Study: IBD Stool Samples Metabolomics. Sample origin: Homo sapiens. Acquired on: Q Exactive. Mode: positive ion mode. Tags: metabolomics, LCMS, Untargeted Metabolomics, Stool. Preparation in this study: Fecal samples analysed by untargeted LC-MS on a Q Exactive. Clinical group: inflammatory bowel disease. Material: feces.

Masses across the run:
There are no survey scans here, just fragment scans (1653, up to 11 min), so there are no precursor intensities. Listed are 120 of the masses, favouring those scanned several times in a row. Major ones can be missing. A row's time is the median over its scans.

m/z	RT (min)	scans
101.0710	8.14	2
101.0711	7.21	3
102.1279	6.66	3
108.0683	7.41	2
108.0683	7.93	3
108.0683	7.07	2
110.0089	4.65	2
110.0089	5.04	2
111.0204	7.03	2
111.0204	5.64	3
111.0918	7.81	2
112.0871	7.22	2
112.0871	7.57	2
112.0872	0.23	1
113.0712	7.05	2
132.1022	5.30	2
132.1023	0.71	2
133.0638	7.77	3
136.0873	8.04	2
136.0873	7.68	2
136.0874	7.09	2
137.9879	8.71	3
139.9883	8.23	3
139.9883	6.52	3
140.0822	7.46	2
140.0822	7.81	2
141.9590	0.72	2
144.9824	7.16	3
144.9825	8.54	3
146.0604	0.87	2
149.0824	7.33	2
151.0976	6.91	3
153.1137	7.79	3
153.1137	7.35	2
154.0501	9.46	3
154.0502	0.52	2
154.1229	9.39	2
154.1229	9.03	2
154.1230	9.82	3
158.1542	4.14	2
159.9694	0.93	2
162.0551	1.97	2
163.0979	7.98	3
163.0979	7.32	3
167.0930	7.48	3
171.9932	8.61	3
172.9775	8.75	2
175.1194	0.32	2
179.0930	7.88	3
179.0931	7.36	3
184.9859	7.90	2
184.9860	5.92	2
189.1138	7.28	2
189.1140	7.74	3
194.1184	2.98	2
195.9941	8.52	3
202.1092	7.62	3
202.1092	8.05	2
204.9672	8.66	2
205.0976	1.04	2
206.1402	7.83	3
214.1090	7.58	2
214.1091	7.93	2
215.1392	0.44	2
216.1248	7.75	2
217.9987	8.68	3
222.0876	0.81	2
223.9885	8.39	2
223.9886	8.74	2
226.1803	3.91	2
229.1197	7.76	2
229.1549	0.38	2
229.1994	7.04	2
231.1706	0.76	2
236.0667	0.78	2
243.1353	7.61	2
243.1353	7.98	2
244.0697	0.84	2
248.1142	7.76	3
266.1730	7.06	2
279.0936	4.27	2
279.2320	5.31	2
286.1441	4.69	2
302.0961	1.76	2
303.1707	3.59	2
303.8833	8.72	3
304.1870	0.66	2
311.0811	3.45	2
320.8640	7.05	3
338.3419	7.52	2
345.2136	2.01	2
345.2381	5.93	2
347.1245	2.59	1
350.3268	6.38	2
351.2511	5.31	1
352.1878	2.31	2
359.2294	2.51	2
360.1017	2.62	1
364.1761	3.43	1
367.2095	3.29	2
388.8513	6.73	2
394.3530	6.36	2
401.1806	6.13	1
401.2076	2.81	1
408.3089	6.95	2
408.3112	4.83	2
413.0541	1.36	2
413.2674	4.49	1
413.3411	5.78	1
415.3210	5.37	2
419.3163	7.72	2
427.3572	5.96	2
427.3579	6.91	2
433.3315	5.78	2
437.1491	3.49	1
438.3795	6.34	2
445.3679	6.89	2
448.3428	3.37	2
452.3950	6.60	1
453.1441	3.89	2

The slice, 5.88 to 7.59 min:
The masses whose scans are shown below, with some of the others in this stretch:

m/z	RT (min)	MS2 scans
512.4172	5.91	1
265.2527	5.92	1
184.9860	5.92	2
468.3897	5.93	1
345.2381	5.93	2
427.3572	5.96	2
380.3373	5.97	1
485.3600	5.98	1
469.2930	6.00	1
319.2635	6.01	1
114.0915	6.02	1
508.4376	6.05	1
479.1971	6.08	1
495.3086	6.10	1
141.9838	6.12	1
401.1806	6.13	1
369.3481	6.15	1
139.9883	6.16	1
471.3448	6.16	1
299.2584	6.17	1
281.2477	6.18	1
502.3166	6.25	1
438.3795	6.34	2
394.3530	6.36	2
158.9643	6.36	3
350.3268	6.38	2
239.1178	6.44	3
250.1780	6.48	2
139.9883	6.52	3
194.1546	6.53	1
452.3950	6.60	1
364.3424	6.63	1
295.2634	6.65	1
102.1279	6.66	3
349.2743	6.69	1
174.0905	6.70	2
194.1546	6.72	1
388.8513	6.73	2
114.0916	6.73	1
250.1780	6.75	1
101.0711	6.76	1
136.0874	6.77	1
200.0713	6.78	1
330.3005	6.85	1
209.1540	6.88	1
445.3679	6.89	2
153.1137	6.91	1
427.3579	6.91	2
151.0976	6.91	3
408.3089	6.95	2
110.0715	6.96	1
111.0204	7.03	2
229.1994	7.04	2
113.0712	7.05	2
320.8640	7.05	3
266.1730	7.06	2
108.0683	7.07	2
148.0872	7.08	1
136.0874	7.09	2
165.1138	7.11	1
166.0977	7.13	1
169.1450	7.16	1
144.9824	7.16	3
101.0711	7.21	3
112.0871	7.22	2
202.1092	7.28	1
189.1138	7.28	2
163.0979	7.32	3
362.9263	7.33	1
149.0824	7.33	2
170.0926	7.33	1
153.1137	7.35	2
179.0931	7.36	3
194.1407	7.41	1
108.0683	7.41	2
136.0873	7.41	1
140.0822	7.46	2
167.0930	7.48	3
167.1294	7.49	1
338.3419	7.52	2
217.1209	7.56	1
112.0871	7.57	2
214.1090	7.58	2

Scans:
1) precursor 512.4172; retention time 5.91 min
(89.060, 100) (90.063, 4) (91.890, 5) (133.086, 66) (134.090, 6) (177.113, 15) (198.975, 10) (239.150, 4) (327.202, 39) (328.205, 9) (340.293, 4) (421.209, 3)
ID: Likely formula C26H54O8 ([M+NH4]+, ion C26H58NO8+). Class: Organooxygen compounds.
Peak formulas, by exact mass: m/z 327.202 C14H31O8+; m/z 177.113 C8H17O4+; m/z 133.086 C6H13O3+; m/z 89.060 C4H9O2+

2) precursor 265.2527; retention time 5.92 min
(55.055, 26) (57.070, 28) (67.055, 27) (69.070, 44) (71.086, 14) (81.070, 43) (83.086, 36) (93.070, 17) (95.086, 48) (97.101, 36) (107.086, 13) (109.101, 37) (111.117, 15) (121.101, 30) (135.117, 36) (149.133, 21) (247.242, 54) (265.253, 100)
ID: Composition C18H33O+; not identified further. Class: Fatty Acyls.
Peak formulas, by exact mass: m/z 265.253 C18H33O+ (precursor); m/z 247.242 C18H31+ (H2O lost); m/z 149.133 C11H17+; m/z 135.117 C10H15+; m/z 121.101 C9H13+; m/z 111.117 C8H15+; m/z 109.101 C8H13+; m/z 107.086 C8H11+; m/z 97.101 C7H13+; m/z 95.086 C7H11+; m/z 93.070 C7H9+; m/z 83.086 C6H11+; m/z 81.070 C6H9+; m/z 71.086 C5H11+; m/z 69.070 C5H9+; m/z 67.055 C5H7+; m/z 57.070 C4H9+; m/z 55.055 C4H7+

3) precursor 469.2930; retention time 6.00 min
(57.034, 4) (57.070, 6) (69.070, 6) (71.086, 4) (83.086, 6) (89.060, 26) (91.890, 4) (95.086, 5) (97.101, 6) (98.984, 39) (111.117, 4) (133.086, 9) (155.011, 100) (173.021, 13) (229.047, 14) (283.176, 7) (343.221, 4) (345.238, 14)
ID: Likely the lipid LPG O-16:1 (C22H45O8P, [M+H]+).
Peak formulas, by exact mass: m/z 229.047 C6H14O7P+; m/z 173.021 C3H10O6P+; m/z 155.011 C3H8O5P+; m/z 133.086 C6H13O3+; m/z 98.984 H4O4P+; m/z 97.101 C7H13+; m/z 95.086 C7H11+; m/z 89.060 C4H9O2+; m/z 83.086 C6H11+; m/z 69.070 C5H9+; m/z 57.070 C4H9+

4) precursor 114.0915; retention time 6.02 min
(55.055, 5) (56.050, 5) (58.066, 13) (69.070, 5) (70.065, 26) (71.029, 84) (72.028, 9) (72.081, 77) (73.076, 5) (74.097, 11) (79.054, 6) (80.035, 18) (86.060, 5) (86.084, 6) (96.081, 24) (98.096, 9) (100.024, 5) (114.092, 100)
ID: Likely formula C6H11NO ([M+H]+, ion C6H12NO+).
Peak formulas, by exact mass: m/z 114.092 C6H12NO+ (precursor); m/z 96.081 C6H10N+ (H2O lost); m/z 86.060 C4H8NO+ (C2H4 lost); m/z 79.054 C6H7+ (H2O + NH3 lost); m/z 72.081 C4H10N+ (C2H2O lost); m/z 70.065 C4H8N+ (C2H4O lost); m/z 69.070 C5H9+ (CH3NO lost); m/z 58.066 C3H8N+ (C3H4O lost); m/z 56.050 C3H6N+ (C3H6O lost); m/z 55.055 C4H7+ (C2H5NO lost)

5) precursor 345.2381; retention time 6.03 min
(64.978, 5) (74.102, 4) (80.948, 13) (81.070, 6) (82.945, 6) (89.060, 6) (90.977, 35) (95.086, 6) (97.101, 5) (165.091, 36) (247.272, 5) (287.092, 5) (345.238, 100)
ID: Low-mass fragments fit 97.101 C7H13+, 95.086 C7H11+, 89.060 C4H9O2+, 81.070 C6H9+. Commonly read as 89.060 (polyethylene glycol unit), though other structures fit.

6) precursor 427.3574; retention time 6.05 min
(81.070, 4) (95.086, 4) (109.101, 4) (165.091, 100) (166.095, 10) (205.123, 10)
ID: Composition C29H47O2+; not identified further. Class: Prenol lipids.
Peak formulas, by exact mass: m/z 205.123 C13H17O2+; m/z 165.091 C10H13O2+; m/z 95.086 C7H11+

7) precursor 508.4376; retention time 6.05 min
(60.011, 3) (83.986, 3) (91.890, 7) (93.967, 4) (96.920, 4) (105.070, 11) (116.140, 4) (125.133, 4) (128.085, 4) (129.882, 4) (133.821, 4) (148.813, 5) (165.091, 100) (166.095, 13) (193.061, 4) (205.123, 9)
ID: Likely formula C31H54O4 ([M+NH4]+, ion C31H58NO4+). Class: Prenol lipids. A better scan would help confirm this.
Peak formulas, by exact mass: m/z 205.123 C13H17O2+; m/z 165.091 C10H13O2+; m/z 125.133 C9H17+; m/z 105.070 C8H9+

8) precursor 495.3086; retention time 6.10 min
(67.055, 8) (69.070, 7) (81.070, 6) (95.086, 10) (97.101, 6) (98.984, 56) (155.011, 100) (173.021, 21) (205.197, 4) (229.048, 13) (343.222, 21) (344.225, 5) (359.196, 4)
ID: Likely formula C24H47O8P ([M+H]+, ion C24H48O8P+). Class: Glycerophospholipids.
Peak formulas, by exact mass: m/z 229.048 C6H14O7P+; m/z 173.021 C3H10O6P+; m/z 155.011 C3H8O5P+; m/z 98.984 H4O4P+; m/z 97.101 C7H13+; m/z 95.086 C7H11+; m/z 81.070 C6H9+; m/z 69.070 C5H9+; m/z 67.055 C5H7+

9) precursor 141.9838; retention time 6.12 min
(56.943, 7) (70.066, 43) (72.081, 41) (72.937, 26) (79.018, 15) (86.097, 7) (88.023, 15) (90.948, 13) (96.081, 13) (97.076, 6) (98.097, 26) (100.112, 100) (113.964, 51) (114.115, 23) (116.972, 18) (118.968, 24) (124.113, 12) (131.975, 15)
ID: Low-mass fragments fit 79.018 C5H3O+.

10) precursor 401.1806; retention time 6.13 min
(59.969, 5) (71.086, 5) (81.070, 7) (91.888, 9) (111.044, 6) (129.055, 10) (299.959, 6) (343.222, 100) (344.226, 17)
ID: Low-mass fragments fit 129.055 C6H9O3+, 111.044 C6H7O2+, 81.070 C6H9+, 71.086 C5H11+.

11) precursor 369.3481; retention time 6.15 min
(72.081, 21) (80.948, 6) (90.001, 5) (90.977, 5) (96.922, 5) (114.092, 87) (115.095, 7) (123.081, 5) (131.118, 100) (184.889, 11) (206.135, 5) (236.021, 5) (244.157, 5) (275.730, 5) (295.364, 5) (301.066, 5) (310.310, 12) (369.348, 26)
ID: Ranked ion formulas (unconfirmed): C22H45N2O2+, score 0.52. The first would be C22H44N2O2 as [M+H]+. Under C22H45N2O2+: assigned product ions: 310.310 C20H40NO+, 131.118 C6H15N2O+, 123.081 C8H11O+, 114.092 C6H12NO+, 72.081 C4H10N+.

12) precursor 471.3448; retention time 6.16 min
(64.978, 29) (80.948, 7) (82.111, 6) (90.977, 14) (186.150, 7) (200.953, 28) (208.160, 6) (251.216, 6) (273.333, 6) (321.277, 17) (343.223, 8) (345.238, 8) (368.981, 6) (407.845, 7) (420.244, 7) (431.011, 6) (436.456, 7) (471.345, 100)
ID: Composition C28H48NaO4+; not identified further. Another ion of the same compound would help confirm this.

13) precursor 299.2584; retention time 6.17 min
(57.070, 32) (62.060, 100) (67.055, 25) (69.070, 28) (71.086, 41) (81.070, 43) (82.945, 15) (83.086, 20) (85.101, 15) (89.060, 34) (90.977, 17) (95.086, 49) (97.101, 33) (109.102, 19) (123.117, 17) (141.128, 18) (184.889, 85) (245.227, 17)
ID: Composition C18H35O3+; not identified further.
Possible structures for C18H34O3 [M+H]+ (probability): 12% 10-Oxooctadecanoic acid, CCCCCCCCC(=O)CCCCCCCCC(=O)O; 7% FA 18:1+1O, CCCCCCCCC1OC1CCCCCCCC(=O)O; 81% none of these
Peak formulas, by exact mass: m/z 245.227 C18H29+ (3 H2O lost); m/z 141.128 C9H17O+; m/z 123.117 C9H15+; m/z 109.102 C8H13+; m/z 97.101 C7H13+; m/z 95.086 C7H11+; m/z 85.101 C6H13+; m/z 83.086 C6H11+; m/z 81.070 C6H9+; m/z 71.086 C5H11+; m/z 69.070 C5H9+; m/z 67.055 C5H7+; m/z 57.070 C4H9+

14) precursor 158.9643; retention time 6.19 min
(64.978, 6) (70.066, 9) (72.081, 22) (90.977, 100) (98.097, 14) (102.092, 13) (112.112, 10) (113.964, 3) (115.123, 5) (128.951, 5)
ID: Unknown.

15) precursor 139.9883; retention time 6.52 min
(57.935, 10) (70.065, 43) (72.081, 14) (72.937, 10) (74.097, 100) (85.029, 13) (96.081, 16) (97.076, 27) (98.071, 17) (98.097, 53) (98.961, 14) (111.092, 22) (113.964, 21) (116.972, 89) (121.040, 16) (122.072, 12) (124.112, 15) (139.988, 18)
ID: Reads as inorganic or metal-containing ion. A better scan would help confirm this.

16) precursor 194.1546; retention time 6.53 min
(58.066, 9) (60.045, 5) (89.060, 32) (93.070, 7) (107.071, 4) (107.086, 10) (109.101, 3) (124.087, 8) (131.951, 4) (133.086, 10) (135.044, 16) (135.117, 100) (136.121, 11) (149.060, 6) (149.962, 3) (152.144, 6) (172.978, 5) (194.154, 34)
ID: Ion formula probably C12H20NO+. The call may need more than this one scan.
Peak formulas, by exact mass: m/z 194.154 C12H20NO+ (precursor); m/z 152.144 C10H18N+ (C2H2O lost); m/z 135.117 C10H15+ (C2H5NO lost); m/z 107.086 C8H11+ (C4H9NO lost); m/z 93.070 C7H9+; m/z 60.045 C2H6NO+; m/z 58.066 C3H8N+

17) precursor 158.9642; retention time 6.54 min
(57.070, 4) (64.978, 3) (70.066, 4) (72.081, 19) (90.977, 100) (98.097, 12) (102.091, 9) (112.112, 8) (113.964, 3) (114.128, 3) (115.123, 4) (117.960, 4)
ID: Reads as salt cluster ion. A better scan would help confirm this.

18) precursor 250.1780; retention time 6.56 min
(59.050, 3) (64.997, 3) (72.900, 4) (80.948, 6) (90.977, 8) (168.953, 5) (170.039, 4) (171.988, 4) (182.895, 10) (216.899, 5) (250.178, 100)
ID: Composition C13H25NNaO2+; not identified further. Another ion of the same compound would help confirm this.

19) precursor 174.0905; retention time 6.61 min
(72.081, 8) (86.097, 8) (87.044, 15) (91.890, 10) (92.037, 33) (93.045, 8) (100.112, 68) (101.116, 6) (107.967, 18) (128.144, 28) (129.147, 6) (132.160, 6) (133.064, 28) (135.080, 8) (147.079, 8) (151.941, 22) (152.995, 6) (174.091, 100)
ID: Neutral losses: HCN to 147.079. Low-mass fragments fit 100.112 C6H14N+, 86.097 C5H12N+, 72.081 C4H10N+.

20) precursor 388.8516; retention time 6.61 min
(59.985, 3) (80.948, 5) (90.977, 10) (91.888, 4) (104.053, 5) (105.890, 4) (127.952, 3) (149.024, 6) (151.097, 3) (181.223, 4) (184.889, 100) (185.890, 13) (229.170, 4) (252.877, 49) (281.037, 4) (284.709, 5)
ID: Reads as inorganic or metal-containing ion.

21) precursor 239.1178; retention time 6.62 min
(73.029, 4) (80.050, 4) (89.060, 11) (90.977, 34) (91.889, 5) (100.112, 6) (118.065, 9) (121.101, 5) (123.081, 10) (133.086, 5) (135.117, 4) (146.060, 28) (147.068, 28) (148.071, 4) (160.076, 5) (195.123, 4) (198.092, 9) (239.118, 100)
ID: Ion formula probably C15H15N2O+. The call may need more than this one scan.
Peak formulas, by exact mass: m/z 239.118 C15H15N2O+ (precursor); m/z 198.092 C13H12NO+ (C2H3N lost); m/z 160.076 C10H10NO+ (C5H5N lost); m/z 147.068 C9H9NO+•; m/z 146.060 C9H8NO+ (C6H7N lost); m/z 123.081 C8H11O+; m/z 118.065 C8H8N+; m/z 80.050 C5H6N+

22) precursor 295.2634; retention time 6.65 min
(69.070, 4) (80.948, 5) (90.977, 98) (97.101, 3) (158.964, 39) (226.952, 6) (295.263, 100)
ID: Composition C19H35O2+; not identified further. A better scan would help confirm this. Much of the strong signal is not assigned to this ion.

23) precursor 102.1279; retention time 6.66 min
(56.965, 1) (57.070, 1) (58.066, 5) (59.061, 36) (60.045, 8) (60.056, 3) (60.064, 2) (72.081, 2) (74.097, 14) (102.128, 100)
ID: Composition C6H16N+; not identified further.

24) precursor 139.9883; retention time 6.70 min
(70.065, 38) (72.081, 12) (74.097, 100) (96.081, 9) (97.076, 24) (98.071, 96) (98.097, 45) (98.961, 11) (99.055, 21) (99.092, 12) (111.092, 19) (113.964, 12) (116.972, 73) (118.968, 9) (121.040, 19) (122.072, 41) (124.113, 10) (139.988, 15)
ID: Reads as inorganic or metal-containing ion. A better scan would help confirm this.

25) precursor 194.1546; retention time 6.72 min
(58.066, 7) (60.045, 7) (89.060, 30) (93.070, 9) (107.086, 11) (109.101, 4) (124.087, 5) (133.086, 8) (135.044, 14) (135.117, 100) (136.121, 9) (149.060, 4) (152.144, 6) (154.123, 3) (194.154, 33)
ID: Ion formula probably C12H20NO+. A better scan would help confirm this.
Peak formulas, by exact mass: m/z 194.154 C12H20NO+ (precursor); m/z 152.144 C10H18N+ (C2H2O lost); m/z 135.117 C10H15+ (C2H5NO lost); m/z 107.086 C8H11+ (C4H9NO lost); m/z 93.070 C7H9+; m/z 60.045 C2H6NO+; m/z 58.066 C3H8N+

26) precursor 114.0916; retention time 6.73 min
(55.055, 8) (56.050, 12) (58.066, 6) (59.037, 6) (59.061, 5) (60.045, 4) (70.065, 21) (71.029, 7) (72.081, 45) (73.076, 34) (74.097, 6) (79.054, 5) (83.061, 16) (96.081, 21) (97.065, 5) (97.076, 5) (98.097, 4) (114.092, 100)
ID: Likely formula C6H11NO ([M+H]+, ion C6H12NO+).
Peak formulas, by exact mass: m/z 114.092 C6H12NO+ (precursor); m/z 97.065 C6H9O+ (NH3 lost); m/z 96.081 C6H10N+ (H2O lost); m/z 79.054 C6H7+ (H2O + NH3 lost); m/z 72.081 C4H10N+ (C2H2O lost); m/z 70.065 C4H8N+ (C2H4O lost); m/z 60.045 C2H6NO+ (C4H6 lost); m/z 58.066 C3H8N+ (C3H4O lost); m/z 56.050 C3H6N+ (C3H6O lost); m/z 55.055 C4H7+ (C2H5NO lost)

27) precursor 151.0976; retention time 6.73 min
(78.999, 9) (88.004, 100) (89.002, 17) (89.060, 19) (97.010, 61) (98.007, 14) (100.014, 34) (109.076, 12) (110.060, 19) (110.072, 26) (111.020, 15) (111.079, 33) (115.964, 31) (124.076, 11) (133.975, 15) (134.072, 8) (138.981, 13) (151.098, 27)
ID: Composition C7H11N4+; not identified further. A better scan would help confirm this. Much of the strong signal is not assigned to this ion.

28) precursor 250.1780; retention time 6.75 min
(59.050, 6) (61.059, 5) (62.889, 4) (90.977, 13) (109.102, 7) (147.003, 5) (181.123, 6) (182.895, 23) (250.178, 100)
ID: Composition C13H25NNaO2+; not identified further. Another ion of the same compound would help confirm this.

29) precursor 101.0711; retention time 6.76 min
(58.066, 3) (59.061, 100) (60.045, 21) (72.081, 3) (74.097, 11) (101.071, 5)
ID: Likely formula C4H8N2O ([M+H]+, ion C4H9N2O+).
Possible structures for C4H8N2O [M+H]+ (probability): 19% N-(1-aminoethenyl)acetamide, C=C(N)NC(C)=O; 7% N-(methyliminomethyl)acetamide, CN=CNC(C)=O; 74% none of these
Peak formulas, by exact mass: m/z 101.071 C4H9N2O+ (precursor); m/z 60.045 C2H6NO+ (C2H3N lost); m/z 59.061 C2H7N2+ (C2H2O lost)

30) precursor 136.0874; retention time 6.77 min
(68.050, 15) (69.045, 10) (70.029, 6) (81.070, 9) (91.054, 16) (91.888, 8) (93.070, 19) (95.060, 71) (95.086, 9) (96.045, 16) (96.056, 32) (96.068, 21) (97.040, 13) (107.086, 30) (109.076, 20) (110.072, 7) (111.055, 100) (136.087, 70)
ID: Ion formula probably C7H10N3+.

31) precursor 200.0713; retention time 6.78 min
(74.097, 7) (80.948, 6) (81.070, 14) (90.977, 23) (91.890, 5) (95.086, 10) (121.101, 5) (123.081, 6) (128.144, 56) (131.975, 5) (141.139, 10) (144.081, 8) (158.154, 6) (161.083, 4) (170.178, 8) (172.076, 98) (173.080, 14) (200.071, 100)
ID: Neutral losses: CO to 172.076. Low-mass fragments fit 144.081 C10H10N+, 123.081 C8H11O+.

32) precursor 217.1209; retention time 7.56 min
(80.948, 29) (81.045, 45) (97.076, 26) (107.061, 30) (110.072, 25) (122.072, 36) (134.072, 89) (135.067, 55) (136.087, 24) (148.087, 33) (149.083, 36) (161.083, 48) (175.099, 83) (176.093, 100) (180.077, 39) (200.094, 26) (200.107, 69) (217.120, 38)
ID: Neutral losses: NH3 to 200.094. Low-mass fragments fit 161.083 C8H9N4+, 149.083 C7H9N4+, 148.087 C8H10N3+, 136.087 C7H10N3+, 135.067 C6H7N4+, 134.072 C7H8N3+, 122.072 C6H8N3+, 110.072 C5H8N3+, 97.076 C5H9N2+, 81.045 C4H5N2+. Commonly read as 110.072 (histidine immonium), though other structures fit.

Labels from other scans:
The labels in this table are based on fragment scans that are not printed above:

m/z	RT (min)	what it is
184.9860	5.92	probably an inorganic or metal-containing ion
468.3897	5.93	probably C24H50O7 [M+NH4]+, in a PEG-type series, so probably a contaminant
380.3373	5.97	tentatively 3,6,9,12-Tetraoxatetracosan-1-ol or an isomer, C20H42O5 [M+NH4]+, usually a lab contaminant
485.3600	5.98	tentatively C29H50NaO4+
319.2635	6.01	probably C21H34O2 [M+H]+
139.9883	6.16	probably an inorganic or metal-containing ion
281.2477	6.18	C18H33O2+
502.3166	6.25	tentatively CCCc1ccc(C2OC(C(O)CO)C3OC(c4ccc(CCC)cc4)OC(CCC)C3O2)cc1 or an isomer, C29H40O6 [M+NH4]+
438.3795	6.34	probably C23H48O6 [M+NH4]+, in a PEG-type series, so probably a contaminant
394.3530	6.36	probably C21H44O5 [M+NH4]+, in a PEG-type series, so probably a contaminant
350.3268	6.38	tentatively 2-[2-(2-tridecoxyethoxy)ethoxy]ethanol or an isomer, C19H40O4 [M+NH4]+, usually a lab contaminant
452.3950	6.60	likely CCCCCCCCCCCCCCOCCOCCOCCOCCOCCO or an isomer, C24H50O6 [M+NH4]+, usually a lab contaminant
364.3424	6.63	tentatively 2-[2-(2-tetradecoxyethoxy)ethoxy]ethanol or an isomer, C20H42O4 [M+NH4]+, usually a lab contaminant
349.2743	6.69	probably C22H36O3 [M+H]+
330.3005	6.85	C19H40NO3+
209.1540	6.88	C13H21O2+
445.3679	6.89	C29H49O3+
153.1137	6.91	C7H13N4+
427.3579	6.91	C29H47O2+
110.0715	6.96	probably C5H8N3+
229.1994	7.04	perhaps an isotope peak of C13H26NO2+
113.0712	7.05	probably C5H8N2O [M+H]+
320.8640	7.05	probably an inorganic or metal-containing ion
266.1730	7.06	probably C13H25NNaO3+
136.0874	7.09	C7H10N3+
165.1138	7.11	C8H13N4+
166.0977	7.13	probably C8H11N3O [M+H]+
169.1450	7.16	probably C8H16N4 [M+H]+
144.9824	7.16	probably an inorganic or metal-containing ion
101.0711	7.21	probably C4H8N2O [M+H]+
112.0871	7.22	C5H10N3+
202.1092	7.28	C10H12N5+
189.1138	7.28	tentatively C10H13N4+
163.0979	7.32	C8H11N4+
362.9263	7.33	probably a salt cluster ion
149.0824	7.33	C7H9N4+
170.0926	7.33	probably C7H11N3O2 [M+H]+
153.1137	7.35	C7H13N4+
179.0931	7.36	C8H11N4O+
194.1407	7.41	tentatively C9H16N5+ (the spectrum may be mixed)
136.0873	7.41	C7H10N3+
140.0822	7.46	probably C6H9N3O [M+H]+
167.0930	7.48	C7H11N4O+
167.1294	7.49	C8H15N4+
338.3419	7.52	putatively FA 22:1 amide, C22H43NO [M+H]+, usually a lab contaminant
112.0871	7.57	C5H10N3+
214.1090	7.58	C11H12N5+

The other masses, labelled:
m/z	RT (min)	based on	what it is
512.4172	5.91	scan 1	probably C26H54O8 [M+NH4]+, in a PEG-type series, so probably a contaminant
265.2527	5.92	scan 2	C18H33O+
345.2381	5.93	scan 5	unknown
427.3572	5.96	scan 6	C29H47O2+
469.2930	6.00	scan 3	likely LPG O-16:1, C22H45O8P [M+H]+
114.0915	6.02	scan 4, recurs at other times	probably C6H11NO [M+H]+ (perhaps background, or a peak's tail)
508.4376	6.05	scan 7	probably C31H54O4 [M+NH4]+
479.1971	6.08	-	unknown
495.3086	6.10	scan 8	probably C24H47O8P [M+H]+
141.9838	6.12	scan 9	unknown
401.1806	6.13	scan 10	unknown
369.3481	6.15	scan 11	unknown
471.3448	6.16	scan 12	probably C28H48NaO4+
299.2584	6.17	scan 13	C18H35O3+
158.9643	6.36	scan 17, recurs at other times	probably a salt cluster ion (perhaps background, or a peak's tail)
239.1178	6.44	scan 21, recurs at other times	tentatively C15H15N2O+ (perhaps background, or a peak's tail)
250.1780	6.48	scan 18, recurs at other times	probably C13H25NNaO2+ (perhaps background, or a peak's tail)
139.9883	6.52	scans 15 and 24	probably an inorganic or metal-containing ion
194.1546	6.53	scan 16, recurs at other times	tentatively C12H20NO+ (perhaps background, or a peak's tail)
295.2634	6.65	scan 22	probably C19H35O2+ (the spectrum may be mixed)
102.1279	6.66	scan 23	probably C6H16N+
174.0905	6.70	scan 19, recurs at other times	unknown (perhaps background, or a peak's tail)
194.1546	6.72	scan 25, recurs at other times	tentatively C12H20NO+ (perhaps background, or a peak's tail)
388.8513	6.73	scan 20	probably an inorganic or metal-containing ion
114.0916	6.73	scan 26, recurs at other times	probably C6H11NO [M+H]+ (perhaps background, or a peak's tail)
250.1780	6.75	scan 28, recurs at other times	probably C13H25NNaO2+ (perhaps background, or a peak's tail)
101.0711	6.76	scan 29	probably C4H8N2O [M+H]+
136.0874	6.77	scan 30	tentatively C7H10N3+
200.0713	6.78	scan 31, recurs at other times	unknown (perhaps background, or a peak's tail)
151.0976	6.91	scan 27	probably C7H11N4+ (the spectrum may be mixed)
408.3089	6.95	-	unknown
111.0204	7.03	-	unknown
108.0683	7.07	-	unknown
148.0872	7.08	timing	probably [M+H-H2O]+ of the molecule that gives 166.0977 (C8H11N3O)
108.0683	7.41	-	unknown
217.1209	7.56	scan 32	unknown

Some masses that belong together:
- At 7.13 min, 2 masses probably come from one molecule, C8H11N3O: 166.0977 [M+H]+ and 148.0872 [M+H-H2O]+.